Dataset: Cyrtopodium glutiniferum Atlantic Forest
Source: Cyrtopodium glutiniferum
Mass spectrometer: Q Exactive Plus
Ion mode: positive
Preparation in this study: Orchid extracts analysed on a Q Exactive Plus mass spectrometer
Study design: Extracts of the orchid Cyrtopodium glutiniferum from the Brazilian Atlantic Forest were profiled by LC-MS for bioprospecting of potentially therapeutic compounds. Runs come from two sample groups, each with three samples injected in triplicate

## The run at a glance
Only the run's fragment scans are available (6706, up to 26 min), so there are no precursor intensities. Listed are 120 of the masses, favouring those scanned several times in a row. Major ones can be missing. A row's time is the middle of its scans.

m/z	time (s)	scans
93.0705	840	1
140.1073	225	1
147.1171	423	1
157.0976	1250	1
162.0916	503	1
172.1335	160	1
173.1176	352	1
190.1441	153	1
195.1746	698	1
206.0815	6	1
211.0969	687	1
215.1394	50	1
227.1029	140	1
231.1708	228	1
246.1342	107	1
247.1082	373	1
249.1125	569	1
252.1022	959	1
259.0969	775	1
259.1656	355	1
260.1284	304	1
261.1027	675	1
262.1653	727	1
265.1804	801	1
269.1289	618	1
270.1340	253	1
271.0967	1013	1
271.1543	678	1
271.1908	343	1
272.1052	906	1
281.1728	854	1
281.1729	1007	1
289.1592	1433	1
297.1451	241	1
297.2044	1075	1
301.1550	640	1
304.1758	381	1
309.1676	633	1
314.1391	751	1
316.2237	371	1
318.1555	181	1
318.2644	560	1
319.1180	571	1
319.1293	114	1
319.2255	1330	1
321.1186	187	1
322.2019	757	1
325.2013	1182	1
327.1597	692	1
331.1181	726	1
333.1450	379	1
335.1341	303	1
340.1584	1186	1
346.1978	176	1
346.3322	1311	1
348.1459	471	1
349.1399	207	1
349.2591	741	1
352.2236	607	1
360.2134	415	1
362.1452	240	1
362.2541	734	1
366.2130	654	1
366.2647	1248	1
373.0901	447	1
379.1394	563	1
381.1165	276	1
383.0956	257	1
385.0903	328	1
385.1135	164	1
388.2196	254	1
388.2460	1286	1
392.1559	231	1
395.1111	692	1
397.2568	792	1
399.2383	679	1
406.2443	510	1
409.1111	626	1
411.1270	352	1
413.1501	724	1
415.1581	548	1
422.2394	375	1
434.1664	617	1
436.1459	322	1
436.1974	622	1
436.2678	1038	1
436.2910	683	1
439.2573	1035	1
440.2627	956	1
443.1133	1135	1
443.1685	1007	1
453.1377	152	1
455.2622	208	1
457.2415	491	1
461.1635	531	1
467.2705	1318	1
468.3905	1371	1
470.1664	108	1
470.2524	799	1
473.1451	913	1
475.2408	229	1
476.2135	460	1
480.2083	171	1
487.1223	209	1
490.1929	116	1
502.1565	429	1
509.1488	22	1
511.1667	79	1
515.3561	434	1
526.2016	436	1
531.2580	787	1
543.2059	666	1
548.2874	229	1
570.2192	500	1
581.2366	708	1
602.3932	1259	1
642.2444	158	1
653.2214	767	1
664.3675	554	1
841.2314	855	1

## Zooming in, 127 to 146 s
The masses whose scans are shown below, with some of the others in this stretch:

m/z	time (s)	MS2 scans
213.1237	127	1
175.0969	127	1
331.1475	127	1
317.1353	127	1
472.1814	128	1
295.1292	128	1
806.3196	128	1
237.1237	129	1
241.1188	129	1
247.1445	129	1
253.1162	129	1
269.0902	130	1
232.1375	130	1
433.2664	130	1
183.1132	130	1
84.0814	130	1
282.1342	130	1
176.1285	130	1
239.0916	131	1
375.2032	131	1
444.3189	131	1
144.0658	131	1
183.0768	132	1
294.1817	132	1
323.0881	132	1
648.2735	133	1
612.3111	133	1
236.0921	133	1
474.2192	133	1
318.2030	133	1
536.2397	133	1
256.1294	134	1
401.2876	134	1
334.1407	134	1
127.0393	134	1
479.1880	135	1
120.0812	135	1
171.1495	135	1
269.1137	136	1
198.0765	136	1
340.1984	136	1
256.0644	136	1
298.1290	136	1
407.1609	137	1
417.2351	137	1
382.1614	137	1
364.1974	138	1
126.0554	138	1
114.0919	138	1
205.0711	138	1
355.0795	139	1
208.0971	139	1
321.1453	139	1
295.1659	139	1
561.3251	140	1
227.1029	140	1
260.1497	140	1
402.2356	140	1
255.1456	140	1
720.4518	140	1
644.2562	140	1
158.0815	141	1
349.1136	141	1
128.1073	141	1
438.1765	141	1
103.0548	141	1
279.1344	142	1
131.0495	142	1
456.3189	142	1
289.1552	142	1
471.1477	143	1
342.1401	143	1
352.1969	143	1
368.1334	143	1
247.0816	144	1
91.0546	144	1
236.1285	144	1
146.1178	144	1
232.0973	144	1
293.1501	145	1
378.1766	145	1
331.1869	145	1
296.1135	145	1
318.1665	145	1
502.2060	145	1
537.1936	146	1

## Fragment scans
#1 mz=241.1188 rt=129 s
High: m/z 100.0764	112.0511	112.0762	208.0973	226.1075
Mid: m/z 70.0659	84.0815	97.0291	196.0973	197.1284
C11H17N2O4+; most likely C11H16N2O4 as [M+H]+. No structure assigned.
Annotated peaks:
  70.0659 C4H8N+
  84.0815 C5H10N+
  97.0291 C5H5O2+
  100.0764 C5H10NO+
  112.0762 C6H10NO+
  196.0973 C10H14NO3+

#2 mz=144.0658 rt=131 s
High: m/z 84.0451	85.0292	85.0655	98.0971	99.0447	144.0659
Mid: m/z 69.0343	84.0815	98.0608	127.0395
Ion formula C6H10NO3+; adduct and structure open. This scan alone may not settle the call.
Annotated peaks:
  69.0343 C4H5O+
  84.0451 C4H6NO+
  85.0292 C4H5O2+
  85.0655 C5H9O+
  98.0608 C5H8NO+
  99.0447 C5H7O2+
  127.0395 C6H7O3+
  144.0659 precursor

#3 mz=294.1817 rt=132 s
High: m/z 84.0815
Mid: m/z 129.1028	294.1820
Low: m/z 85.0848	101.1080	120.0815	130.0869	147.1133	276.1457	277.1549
[M+H]+ of C15H23N3O3; a weak lead is Lysylphenylalanine, NCCCCC(N)C(=O)NC(Cc1ccccc1)C(=O)O or something close to it. Class: Carboxylic acids and derivatives.
Annotated peaks:
  84.0815 C5H10N+
  101.1080 C5H13N2+
  129.1028 C6H13N2O+
  147.1133 C6H15N2O2+
  294.1820 precursor

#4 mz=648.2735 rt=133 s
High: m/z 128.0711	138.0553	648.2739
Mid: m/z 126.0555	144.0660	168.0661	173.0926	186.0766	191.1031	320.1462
C26H42N5O14+; most likely C26H41N5O14 as [M+H]+. No structure assigned.
Annotated peaks:
  126.0555 C6H8NO2+
  128.0711 C6H10NO2+
  138.0553 C7H8NO2+
  144.0660 C6H10NO3+
  168.0661 C8H10NO3+
  173.0926 C7H13N2O3+
  186.0766 C8H12NO4+
  191.1031 C7H15N2O4+
  320.1462 C12H22N3O7+
  648.2739 precursor
Candidates, with the chance of each:
  CC(=O)NC1C2OCC(O2)C(O)C1OC(C)C(=O)NC(C)C(=O)NC(CCC(=O)NC(CCCC(N)C(=O)O)C(=O)O)C(=O)O as [M+H]+: 0.21
  CC(=O)NC1C(O)OC(CO)C(O)C1OC(C)C(=O)NC(C)C(=O)NC(CCC(=O)NC(CCCC(N)C(=O)O)C(=O)O)C(=O)O as [M+H-H2O]+: 0.13
  other: 0.66

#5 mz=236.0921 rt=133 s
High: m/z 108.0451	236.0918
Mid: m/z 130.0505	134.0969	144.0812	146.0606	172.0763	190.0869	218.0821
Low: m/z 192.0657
Ion formula C12H14NO4+; adduct and structure open.
Annotated peaks:
  108.0451 C6H6NO+
  130.0505 C5H8NO3+
  134.0969 C9H12N+
  144.0812 C10H10N+
  146.0606 C9H8NO+
  172.0763 C11H10NO+
  190.0869 C11H12NO2+
  192.0657 C10H10NO3+
  218.0821 C12H12NO3+
  236.0918 precursor

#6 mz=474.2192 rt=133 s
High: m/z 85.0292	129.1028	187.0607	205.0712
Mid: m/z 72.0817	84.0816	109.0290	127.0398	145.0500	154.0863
By mass alone: 129.1028 C6H13N2O+, 127.0398 C6H7O3+, 109.0290 C6H5O2+, 85.0292 C4H5O2+, 84.0816 C5H10N+. Often a marker: 84.0816 (lysine or pipecolate immonium); isomers are possible.

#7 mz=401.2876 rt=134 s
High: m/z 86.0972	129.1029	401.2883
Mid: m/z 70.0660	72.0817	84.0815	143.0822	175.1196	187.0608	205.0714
[M+H]+ of C18H36N6O4; a weak lead is CCCCC(NC(=O)C(N)C(C)CC)C(=O)NC(CCCN=C(N)N)C(=O)O or something close to it. Class: Polypeptides.
Annotated peaks:
  70.0660 C4H8N+
  72.0817 C4H10N+
  84.0815 C5H10N+
  86.0972 C5H12N+
  129.1029 C6H13N2O+
  143.0822 C6H11N2O2+
  175.1196 C6H15N4O2+
  401.2883 precursor

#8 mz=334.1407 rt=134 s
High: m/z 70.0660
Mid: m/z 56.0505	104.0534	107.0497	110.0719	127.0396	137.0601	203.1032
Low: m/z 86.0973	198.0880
Formula candidates: C16H20N3O5+ 0.17. By mass alone: 127.0396 C6H7O3+, 110.0719 C5H8N3+, 107.0497 C7H7O+, 86.0973 C5H12N+, 70.0660 C4H8N+. Often a marker: 110.0719 (histidine immonium), 70.0660 (proline immonium); isomers are possible.

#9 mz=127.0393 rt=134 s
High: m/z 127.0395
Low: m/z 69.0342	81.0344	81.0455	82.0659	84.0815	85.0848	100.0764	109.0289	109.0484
Mass differences fit H2O to 109.0289, CH2O2 to 81.0344. By mass alone: 109.0289 C6H5O2+, 81.0455 C4H5N2+, 81.0344 C5H5O+, 69.0342 C4H5O+.

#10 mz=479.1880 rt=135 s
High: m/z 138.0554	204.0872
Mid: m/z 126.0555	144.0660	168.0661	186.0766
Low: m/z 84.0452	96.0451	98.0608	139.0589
Likely (NAG)(NAM)-None, CC(=O)NC1C(OC2C(CO)OC(O)C(NC(C)=O)C2OC(C)C(=O)O)OC(CO)C(O)C1O or a close isomer (C19H32N2O13, [M+H-H2O]+). Class: Organooxygen compounds.
Annotated peaks:
  84.0452 C4H6NO+
  96.0451 C5H6NO+
  98.0608 C5H8NO+
  126.0555 C6H8NO2+
  138.0554 C7H8NO2+
  144.0660 C6H10NO3+
  168.0661 C8H10NO3+
  186.0766 C8H12NO4+
  204.0872 C8H14NO5+
Candidates, with the chance of each:
  (NAG)(NAM)-None, CC(=O)NC1C(OC2C(CO)OC(O)C(NC(C)=O)C2OC(C)C(=O)O)OC(CO)C(O)C1O as [M+H-H2O]+: 0.24
  (NAG)(anNAM)-None, CC(=O)NC1C(OC2C3COC(O3)C(NC(C)=O)C2OC(C)C(=O)O)OC(CO)C(O)C1O as [M+H]+: 0.07
  beta-MurNAc-(1->4)-GlcpNAc, CC(=O)NC1C(O)OC(CO)C(OC2OC(CO)C(O)C(OC(C)C(=O)O)C2NC(C)=O)C1O as [M+H-H2O]+: 0.07
  CC(=O)NC1C(OC(=O)C(C)OC2C(O)C(CO)OC(O)C2NC(C)=O)OC(CO)C(O)C1O as [M+H-H2O]+: 0.03
  other: 0.59

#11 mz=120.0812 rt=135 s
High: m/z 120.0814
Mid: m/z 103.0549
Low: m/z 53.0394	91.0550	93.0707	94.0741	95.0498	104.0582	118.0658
Ion formula C8H10N+; adduct and structure open.
Annotated peaks:
  91.0550 C7H7+
  93.0707 C7H9+
  103.0549 C8H7+
  120.0814 precursor

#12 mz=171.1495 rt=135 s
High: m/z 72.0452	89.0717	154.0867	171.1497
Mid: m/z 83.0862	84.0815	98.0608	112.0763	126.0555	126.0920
C9H19N2O+; most likely C9H18N2O as [M+H]+. No structure assigned.
Annotated peaks:
  72.0452 C3H6NO+
  83.0862 C6H11+
  84.0815 C5H10N+
  89.0717 C3H9N2O+
  98.0608 C5H8NO+
  112.0763 C6H10NO+
  126.0920 C7H12NO+
  171.1497 precursor
Candidates for C9H18N2O [M+H]+, with the chance of each:
  3-Cyclohexyl-1,1-dimethylurea, CN(C)C(=O)NC1CCCCC1: 0.18
  other: 0.82

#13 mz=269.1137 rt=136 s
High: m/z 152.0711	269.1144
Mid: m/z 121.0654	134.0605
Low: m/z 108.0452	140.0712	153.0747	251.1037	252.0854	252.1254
C12H17N2O5+; most likely C12H16N2O5 as [M+H]+. No structure assigned.
Annotated peaks:
  108.0452 C6H6NO+
  121.0654 C8H9O+
  134.0605 C8H8NO+
  140.0712 C7H10NO2+
  152.0711 C8H10NO2+
  251.1037 C12H15N2O4+
  269.1144 precursor
Candidates for C12H16N2O5 [M+H]+, with the chance of each:
  Cc1ncc(CO)c(CNC(=O)CCC(=O)O)c1O (in silico): 0.12
  other: 0.88

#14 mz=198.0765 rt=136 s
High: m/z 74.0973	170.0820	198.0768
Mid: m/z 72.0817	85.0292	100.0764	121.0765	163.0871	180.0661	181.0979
Ion formula C9H12NO4+; adduct and structure open.

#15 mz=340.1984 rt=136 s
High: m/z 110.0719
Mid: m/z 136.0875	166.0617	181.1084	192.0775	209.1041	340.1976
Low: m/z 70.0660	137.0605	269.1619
[M+H]+ of C15H25N5O4; a weak lead is CC(C)CC(NC(=O)C(Cc1cnc[nH]1)NC(=O)C(C)N)C(=O)O or something close to it.
Annotated peaks:
  70.0660 C4H8N+
  110.0719 C5H8N3+
  136.0875 C7H10N3+
  137.0605 C8H9O2+
  166.0617 C7H8N3O2+
  181.1084 C8H13N4O+
  192.0775 C9H10N3O2+
  209.1041 C9H13N4O2+
  269.1619 C12H21N4O3+
  340.1976 precursor

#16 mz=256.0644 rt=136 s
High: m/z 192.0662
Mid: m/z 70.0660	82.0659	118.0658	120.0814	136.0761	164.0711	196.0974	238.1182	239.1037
Formula candidates: C11H14NO4S+ 0.75. The first would be C11H13NO4S as [M+H]+. Assuming C11H14NO4S+: fragment formulas: 196.0974 C10H14NO3+, 192.0662 C10H10NO3+, 164.0711 C9H10NO2+, 136.0761 C8H10NO+, 120.0814 C8H10N+, 118.0658 C8H8N+, 82.0659 C5H8N+, 70.0660 C4H8N+.

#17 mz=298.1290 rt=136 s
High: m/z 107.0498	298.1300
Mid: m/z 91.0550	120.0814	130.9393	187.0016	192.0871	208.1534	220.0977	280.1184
C14H20NO6+; most likely C14H19NO6 as [M+H]+. No structure assigned.
Annotated peaks:
  91.0550 C7H7+
  107.0498 C7H7O+
  120.0814 C8H10N+
  192.0871 C7H14NO5+
  220.0977 C12H14NO3+
  298.1300 precursor

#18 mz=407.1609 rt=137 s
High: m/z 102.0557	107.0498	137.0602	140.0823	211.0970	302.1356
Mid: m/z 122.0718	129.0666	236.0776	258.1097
Formula candidates: C15H27N4O7S+ 0.31. By mass alone: 140.0823 C6H10N3O+, 129.0666 C5H9N2O2+, 122.0718 C6H8N3+, 107.0498 C7H7O+, 102.0557 C4H8NO2+.

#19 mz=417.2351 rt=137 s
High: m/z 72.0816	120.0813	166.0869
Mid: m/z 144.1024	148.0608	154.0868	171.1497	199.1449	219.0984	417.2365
Ion formula probably C18H33N4O7+. The call may need more than this one scan.
Annotated peaks:
  72.0816 C4H10N+
  120.0813 C8H10N+
  144.1024 C7H14NO2+
  148.0608 C5H10NO4+
  154.0868 C8H12NO2+
  166.0869 C9H12NO2+
  171.1497 C9H19N2O+
  199.1449 C10H19N2O2+
  219.0984 C8H15N2O5+
  417.2365 precursor

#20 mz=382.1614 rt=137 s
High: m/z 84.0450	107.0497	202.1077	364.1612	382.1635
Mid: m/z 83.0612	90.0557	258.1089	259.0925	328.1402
Ion formula probably C17H24N3O7+. The call may need more than this one scan.
Annotated peaks:
  83.0612 C4H7N2+
  84.0450 C4H6NO+
  90.0557 C3H8NO2+
  107.0497 C7H7O+
  202.1077 C9H16NO4+
  258.1089 C10H16N3O5+
  328.1402 C15H22NO7+
  382.1635 precursor
Candidates for C17H23N3O7 [M+H]+, with the chance of each:
  Phe-Asp-Thr, CC(O)C(NC(=O)C(CC(=O)O)NC(=O)C(N)Cc1ccccc1)C(=O)O: 0.26
  Phe-Ser-Glu, NC(Cc1ccccc1)C(=O)NC(CO)C(=O)NC(CCC(=O)O)C(=O)O: 0.03
  other: 0.71

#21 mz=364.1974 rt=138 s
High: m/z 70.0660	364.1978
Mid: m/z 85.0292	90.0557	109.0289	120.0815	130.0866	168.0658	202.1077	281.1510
Ion formula probably C16H30NO8+.
Annotated peaks:
  70.0660 C4H8N+
  85.0292 C4H5O2+
  90.0557 C3H8NO2+
  109.0289 C6H5O2+
  120.0815 C8H10N+
  130.0866 C6H12NO2+
  168.0658 C8H10NO3+
  202.1077 C9H16NO4+
  364.1978 precursor

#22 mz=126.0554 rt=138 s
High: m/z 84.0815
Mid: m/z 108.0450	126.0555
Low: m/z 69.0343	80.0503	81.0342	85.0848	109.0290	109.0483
C6H8NO2+; most likely C6H7NO2 as [M+H]+. No structure assigned. Some main peaks are unassigned, so the spectrum may be mixed.

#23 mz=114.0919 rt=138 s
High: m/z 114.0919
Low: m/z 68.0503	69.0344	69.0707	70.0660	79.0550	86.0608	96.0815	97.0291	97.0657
Ion formula C6H12NO+; adduct and structure open.
Annotated peaks:
  68.0503 C4H6N+
  69.0344 C4H5O+
  69.0707 C5H9+
  70.0660 C4H8N+
  79.0550 C6H7+
  86.0608 C4H8NO+
  96.0815 C6H10N+
  97.0657 C6H9O+
  114.0919 precursor

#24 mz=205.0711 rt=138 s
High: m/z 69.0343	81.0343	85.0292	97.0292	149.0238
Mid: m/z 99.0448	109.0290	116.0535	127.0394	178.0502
By mass alone: 127.0394 C6H7O3+, 99.0448 C5H7O2+, 97.0292 C5H5O2+, 85.0292 C4H5O2+, 81.0343 C5H5O+, 69.0343 C4H5O+.

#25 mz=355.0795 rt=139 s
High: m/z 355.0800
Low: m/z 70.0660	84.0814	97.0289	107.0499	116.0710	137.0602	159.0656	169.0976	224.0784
By mass alone: 169.0976 C8H13N2O2+, 116.0710 C5H10NO2+, 107.0499 C7H7O+, 97.0289 C5H5O2+, 84.0814 C5H10N+. Often a marker: 84.0814 (lysine or pipecolate immonium); isomers are possible.

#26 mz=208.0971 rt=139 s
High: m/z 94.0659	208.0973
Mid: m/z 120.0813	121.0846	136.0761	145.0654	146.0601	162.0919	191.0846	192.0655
C11H14NO3+; most likely C11H13NO3 as [M+H]+. No structure assigned.
Annotated peaks:
  94.0659 C6H8N+
  120.0813 C8H10N+
  136.0761 C8H10NO+
  145.0654 C10H9O+
  146.0601 C9H8NO+
  162.0919 C10H12NO+
  208.0973 precursor

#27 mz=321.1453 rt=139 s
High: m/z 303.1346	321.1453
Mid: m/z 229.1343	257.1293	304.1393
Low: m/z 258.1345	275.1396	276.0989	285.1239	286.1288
Ion formula probably C16H21N2O5+.
Annotated peaks:
  229.1343 C14H17N2O+
  257.1293 C15H17N2O2+
  275.1396 C15H19N2O3+
  285.1239 C16H17N2O3+
  303.1346 C16H19N2O4+
  321.1453 precursor
Candidates for C16H20N2O5 [M+H]+, with the chance of each:
  O=C(O)CCCC(NCCc1c[nH]c2ccc(O)cc12)C(=O)O (in silico): 0.12
  other: 0.88

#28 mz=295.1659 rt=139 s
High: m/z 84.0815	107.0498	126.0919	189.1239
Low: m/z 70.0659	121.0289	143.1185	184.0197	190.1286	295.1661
[M+H]+ of C15H22N2O4; a weak lead is CC(=O)NC(CCCCNCc1ccccc1O)C(=O)O or something close to it. Class: Carboxylic acids and derivatives.
Annotated peaks:
  70.0659 C4H8N+
  84.0815 C5H10N+
  107.0498 C7H7O+
  121.0289 C7H5O2+
  126.0919 C7H12NO+
  143.1185 C7H15N2O+
  189.1239 C8H17N2O3+
  295.1661 precursor

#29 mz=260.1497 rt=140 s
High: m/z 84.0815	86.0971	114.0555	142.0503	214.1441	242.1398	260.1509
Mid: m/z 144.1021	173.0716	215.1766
C12H22NO5+; most likely C12H21NO5 as [M+H]+. No structure assigned.
Annotated peaks:
  84.0815 C5H10N+
  86.0971 C5H12N+
  114.0555 C5H8NO2+
  142.0503 C6H8NO3+
  144.1021 C7H14NO2+
  214.1441 C11H20NO3+
  242.1398 C12H20NO4+
  260.1509 precursor

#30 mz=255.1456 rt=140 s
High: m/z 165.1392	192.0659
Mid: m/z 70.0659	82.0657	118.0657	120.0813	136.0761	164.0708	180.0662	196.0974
By mass alone: 165.1392 C10H17N2+, 136.0761 C8H10NO+, 120.0813 C8H10N+, 118.0657 C8H8N+, 82.0657 C5H8N+, 70.0659 C4H8N+. Often a marker: 136.0761 (tyrosine immonium), 120.0813 (phenylalanine immonium), 70.0659 (proline immonium); isomers are possible.

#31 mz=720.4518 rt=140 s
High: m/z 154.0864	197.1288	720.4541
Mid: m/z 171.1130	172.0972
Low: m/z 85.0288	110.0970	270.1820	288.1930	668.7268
By mass alone: 110.0970 C7H12N+, 85.0288 C4H5O2+.

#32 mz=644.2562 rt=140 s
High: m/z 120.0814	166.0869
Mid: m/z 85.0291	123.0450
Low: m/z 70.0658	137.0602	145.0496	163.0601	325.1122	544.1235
By mass alone: 123.0450 C7H7O2+, 120.0814 C8H10N+, 85.0291 C4H5O2+, 70.0658 C4H8N+. Often a marker: 120.0814 (phenylalanine immonium); isomers are possible.

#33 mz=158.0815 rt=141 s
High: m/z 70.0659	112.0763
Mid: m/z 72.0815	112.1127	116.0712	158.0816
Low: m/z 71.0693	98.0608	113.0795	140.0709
Likely N-acetylproline, CC(=O)N1CCCC1C(=O)O (C7H11NO3, [M+H]+). Class: Carboxylic acids and derivatives.
Annotated peaks:
  70.0659 C4H8N+ pyrrolinium (proline/pyrrolidine immonium)
  72.0815 C4H10N+
  98.0608 C5H8NO+
  112.0763 C6H10NO+
  116.0712 C5H10NO2+
  140.0709 C7H10NO2+
  158.0816 precursor
Candidates for C7H11NO3 [M+H]+, with the chance of each:
  N-acetylproline, CC(=O)N1CCCC1C(=O)O: 0.79
  other: 0.21

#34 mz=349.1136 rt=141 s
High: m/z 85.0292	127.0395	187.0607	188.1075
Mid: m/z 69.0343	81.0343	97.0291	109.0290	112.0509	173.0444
Ion formula C14H21O10+; adduct and structure open.
Annotated peaks:
  69.0343 C4H5O+
  81.0343 C5H5O+
  85.0292 C4H5O2+
  97.0291 C5H5O2+
  109.0290 C6H5O2+
  127.0395 C6H7O3+
  187.0607 C8H11O5+

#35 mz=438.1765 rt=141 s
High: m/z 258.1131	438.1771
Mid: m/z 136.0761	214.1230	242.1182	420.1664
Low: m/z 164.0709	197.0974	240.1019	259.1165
C21H28NO9+; most likely C21H27NO9 as [M+H]+. No structure assigned.
Annotated peaks:
  136.0761 C8H10NO+
  164.0709 C9H10NO2+
  197.0974 C14H13O+
  214.1230 C14H16NO+
  242.1182 C15H16NO2+
  258.1131 C15H16NO3+
  420.1664 C21H26NO8+
  438.1771 precursor

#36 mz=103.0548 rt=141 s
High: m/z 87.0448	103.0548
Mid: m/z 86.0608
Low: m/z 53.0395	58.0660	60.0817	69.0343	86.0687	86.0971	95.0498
Ion formula probably C8H7+. May be an in-source fragment.

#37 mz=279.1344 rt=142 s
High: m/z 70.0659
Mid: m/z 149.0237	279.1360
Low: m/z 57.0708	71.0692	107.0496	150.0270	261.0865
C14H19N2O4+; most likely C14H18N2O4 as [M+H]+. No structure assigned. Class: Carboxylic acids and derivatives.
Annotated peaks:
  70.0659 C4H8N+
  149.0237 C8H5O3+
  279.1360 precursor
Candidates for C14H18N2O4 [M+H]+, with the chance of each:
  prolyltyrosine, O=C(O)C(Cc1ccc(O)cc1)NC(=O)C1CCCN1: 0.49
  O=CN(C1CCCN1)C(Cc1ccc(O)cc1)C(=O)O: 0.03
  other: 0.48

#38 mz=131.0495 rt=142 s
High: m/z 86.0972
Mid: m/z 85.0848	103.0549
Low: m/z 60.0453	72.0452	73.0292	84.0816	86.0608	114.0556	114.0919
Mass differences fit CO to 103.0549. By mass alone: 103.0549 C8H7+, 84.0816 C5H10N+.

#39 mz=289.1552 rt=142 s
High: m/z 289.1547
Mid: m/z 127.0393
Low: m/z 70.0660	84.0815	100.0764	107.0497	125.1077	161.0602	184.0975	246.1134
Ion formula probably C16H21N2O3+.
Annotated peaks:
  70.0660 C4H8N+
  84.0815 C5H10N+
  100.0764 C5H10NO+
  107.0497 C7H7O+
  125.1077 C7H13N2+
  127.0393 C6H7O3+
  161.0602 C10H9O2+
  184.0975 C9H14NO3+
  246.1134 C14H16NO3+
  289.1547 precursor

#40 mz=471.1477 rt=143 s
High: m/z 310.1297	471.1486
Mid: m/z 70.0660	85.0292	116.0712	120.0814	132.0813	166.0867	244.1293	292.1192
By mass alone: 132.0813 C9H10N+, 120.0814 C8H10N+, 116.0712 C5H10NO2+, 85.0292 C4H5O2+, 70.0660 C4H8N+. Often a marker: 120.0814 (phenylalanine immonium), 70.0660 (proline immonium); isomers are possible.

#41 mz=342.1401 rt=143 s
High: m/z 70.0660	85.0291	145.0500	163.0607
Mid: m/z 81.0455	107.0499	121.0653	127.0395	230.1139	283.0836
Ion formula C12H24NO10+; adduct and structure open.
Annotated peaks:
  85.0291 C4H5O2+
  107.0499 C7H7O+
  121.0653 C8H9O+
  127.0395 C6H7O3+
  145.0500 C6H9O4+
  163.0607 C6H11O5+

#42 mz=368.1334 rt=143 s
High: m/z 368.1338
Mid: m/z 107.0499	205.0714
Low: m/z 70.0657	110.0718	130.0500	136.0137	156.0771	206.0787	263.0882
By mass alone: 156.0771 C6H10N3O2+, 110.0718 C5H8N3+, 107.0499 C7H7O+, 70.0657 C4H8N+. Often a marker: 110.0718 (histidine immonium), 70.0657 (proline immonium); isomers are possible.

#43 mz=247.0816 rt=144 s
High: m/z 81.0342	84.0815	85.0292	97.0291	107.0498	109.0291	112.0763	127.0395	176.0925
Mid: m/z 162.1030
Mass differences fit C6H10O5 to 85.0292. By mass alone: 127.0395 C6H7O3+, 112.0763 C6H10NO+, 109.0291 C6H5O2+, 107.0498 C7H7O+, 97.0291 C5H5O2+, 85.0292 C4H5O2+, 84.0815 C5H10N+, 81.0342 C5H5O+. Often a marker: 84.0815 (lysine or pipecolate immonium); isomers are possible.

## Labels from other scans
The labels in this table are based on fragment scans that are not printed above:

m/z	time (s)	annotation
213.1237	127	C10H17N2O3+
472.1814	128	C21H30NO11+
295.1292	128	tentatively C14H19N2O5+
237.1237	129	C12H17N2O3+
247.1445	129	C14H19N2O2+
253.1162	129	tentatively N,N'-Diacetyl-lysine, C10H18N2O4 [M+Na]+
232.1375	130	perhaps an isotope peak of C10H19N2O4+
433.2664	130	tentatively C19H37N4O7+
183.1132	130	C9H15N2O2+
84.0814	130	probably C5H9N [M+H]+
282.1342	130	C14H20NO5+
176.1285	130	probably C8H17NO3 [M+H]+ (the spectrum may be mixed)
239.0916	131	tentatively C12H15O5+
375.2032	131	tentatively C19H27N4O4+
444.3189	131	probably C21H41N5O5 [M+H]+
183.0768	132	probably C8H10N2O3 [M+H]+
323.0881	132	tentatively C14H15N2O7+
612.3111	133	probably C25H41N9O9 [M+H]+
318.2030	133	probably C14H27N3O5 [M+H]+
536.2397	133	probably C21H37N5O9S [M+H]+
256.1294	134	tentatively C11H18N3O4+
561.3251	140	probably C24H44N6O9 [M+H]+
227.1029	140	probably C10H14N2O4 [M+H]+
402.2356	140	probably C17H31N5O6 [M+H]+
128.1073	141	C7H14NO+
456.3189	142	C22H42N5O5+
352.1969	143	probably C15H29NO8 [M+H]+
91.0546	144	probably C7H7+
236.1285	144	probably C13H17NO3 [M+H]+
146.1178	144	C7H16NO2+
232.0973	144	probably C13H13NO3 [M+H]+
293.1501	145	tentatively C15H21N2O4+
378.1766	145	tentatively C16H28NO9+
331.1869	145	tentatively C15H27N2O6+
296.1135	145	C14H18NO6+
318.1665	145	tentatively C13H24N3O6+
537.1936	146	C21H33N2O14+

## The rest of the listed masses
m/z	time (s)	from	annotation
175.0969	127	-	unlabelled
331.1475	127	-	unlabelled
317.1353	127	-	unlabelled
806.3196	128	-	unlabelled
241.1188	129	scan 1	probably C11H16N2O4 [M+H]+
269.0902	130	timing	probably [M+K]+ of the molecule that gives 253.1162 (tentatively N,N'-Diacetyl-lysine)
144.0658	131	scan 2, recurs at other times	probably C6H10NO3+ (perhaps background, or a peak's tail)
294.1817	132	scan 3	tentatively Lysylphenylalanine or an isomer, C15H23N3O3 [M+H]+
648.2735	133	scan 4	probably C26H41N5O14 [M+H]+
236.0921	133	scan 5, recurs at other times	C12H14NO4+ (perhaps background, or a peak's tail)
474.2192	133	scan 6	unlabelled
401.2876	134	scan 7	tentatively CCCCC(NC(=O)C(N)C(C)CC)C(=O)NC(CCCN=C(N)N)C(=O)O or an isomer, C18H36N6O4 [M+H]+
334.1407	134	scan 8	unlabelled
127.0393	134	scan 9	unlabelled
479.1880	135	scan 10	likely (NAG)(NAM)-None or an isomer, C19H32N2O13 [M+H-H2O]+
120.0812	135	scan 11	C8H10N+
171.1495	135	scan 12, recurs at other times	probably C9H18N2O [M+H]+ (perhaps background, or a peak's tail)
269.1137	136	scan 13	probably C12H16N2O5 [M+H]+
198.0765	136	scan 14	probably C9H12NO4+
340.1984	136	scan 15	tentatively CC(C)CC(NC(=O)C(Cc1cnc[nH]1)NC(=O)C(C)N)C(=O)O or an isomer, C15H25N5O4 [M+H]+
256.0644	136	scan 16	unlabelled
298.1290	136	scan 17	probably C14H19NO6 [M+H]+
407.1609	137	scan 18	unlabelled
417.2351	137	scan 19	tentatively C18H33N4O7+
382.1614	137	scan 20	tentatively C17H24N3O7+
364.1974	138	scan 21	tentatively C16H30NO8+
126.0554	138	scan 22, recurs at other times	probably C6H7NO2 [M+H]+ (the spectrum may be mixed) (perhaps background, or a peak's tail)
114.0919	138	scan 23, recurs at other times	C6H12NO+ (perhaps background, or a peak's tail)
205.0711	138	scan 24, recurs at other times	unlabelled (perhaps background, or a peak's tail)
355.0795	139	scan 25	unlabelled
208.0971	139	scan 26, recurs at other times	probably C11H13NO3 [M+H]+ (perhaps background, or a peak's tail)
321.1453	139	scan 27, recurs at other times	tentatively C16H21N2O5+ (perhaps background, or a peak's tail)
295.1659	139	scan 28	tentatively CC(=O)NC(CCCCNCc1ccccc1O)C(=O)O or an isomer, C15H22N2O4 [M+H]+
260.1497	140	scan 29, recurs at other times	probably C12H21NO5 [M+H]+ (perhaps background, or a peak's tail)
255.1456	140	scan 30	unlabelled
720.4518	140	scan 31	unlabelled
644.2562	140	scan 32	unlabelled
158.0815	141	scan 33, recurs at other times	likely N-acetylproline, C7H11NO3 [M+H]+ (perhaps background, or a peak's tail)
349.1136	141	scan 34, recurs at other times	C14H21O10+ (perhaps background, or a peak's tail)
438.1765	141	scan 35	probably C21H27NO9 [M+H]+
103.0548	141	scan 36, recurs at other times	tentatively C8H7+ (perhaps background, or a peak's tail)
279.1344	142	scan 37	probably C14H18N2O4 [M+H]+
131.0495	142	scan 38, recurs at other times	unlabelled (perhaps background, or a peak's tail)
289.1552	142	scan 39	tentatively C16H21N2O3+
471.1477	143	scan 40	unlabelled
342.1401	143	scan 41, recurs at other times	C12H24NO10+ (perhaps background, or a peak's tail)
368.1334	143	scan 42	unlabelled
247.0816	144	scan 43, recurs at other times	unlabelled (perhaps background, or a peak's tail)
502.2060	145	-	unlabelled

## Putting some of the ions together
- At 129 s, 2 masses probably come from one molecule, tentatively N,N'-Diacetyl-lysine (C10H18N2O4): 253.1162 [M+Na]+ and 269.0902 [M+K]+.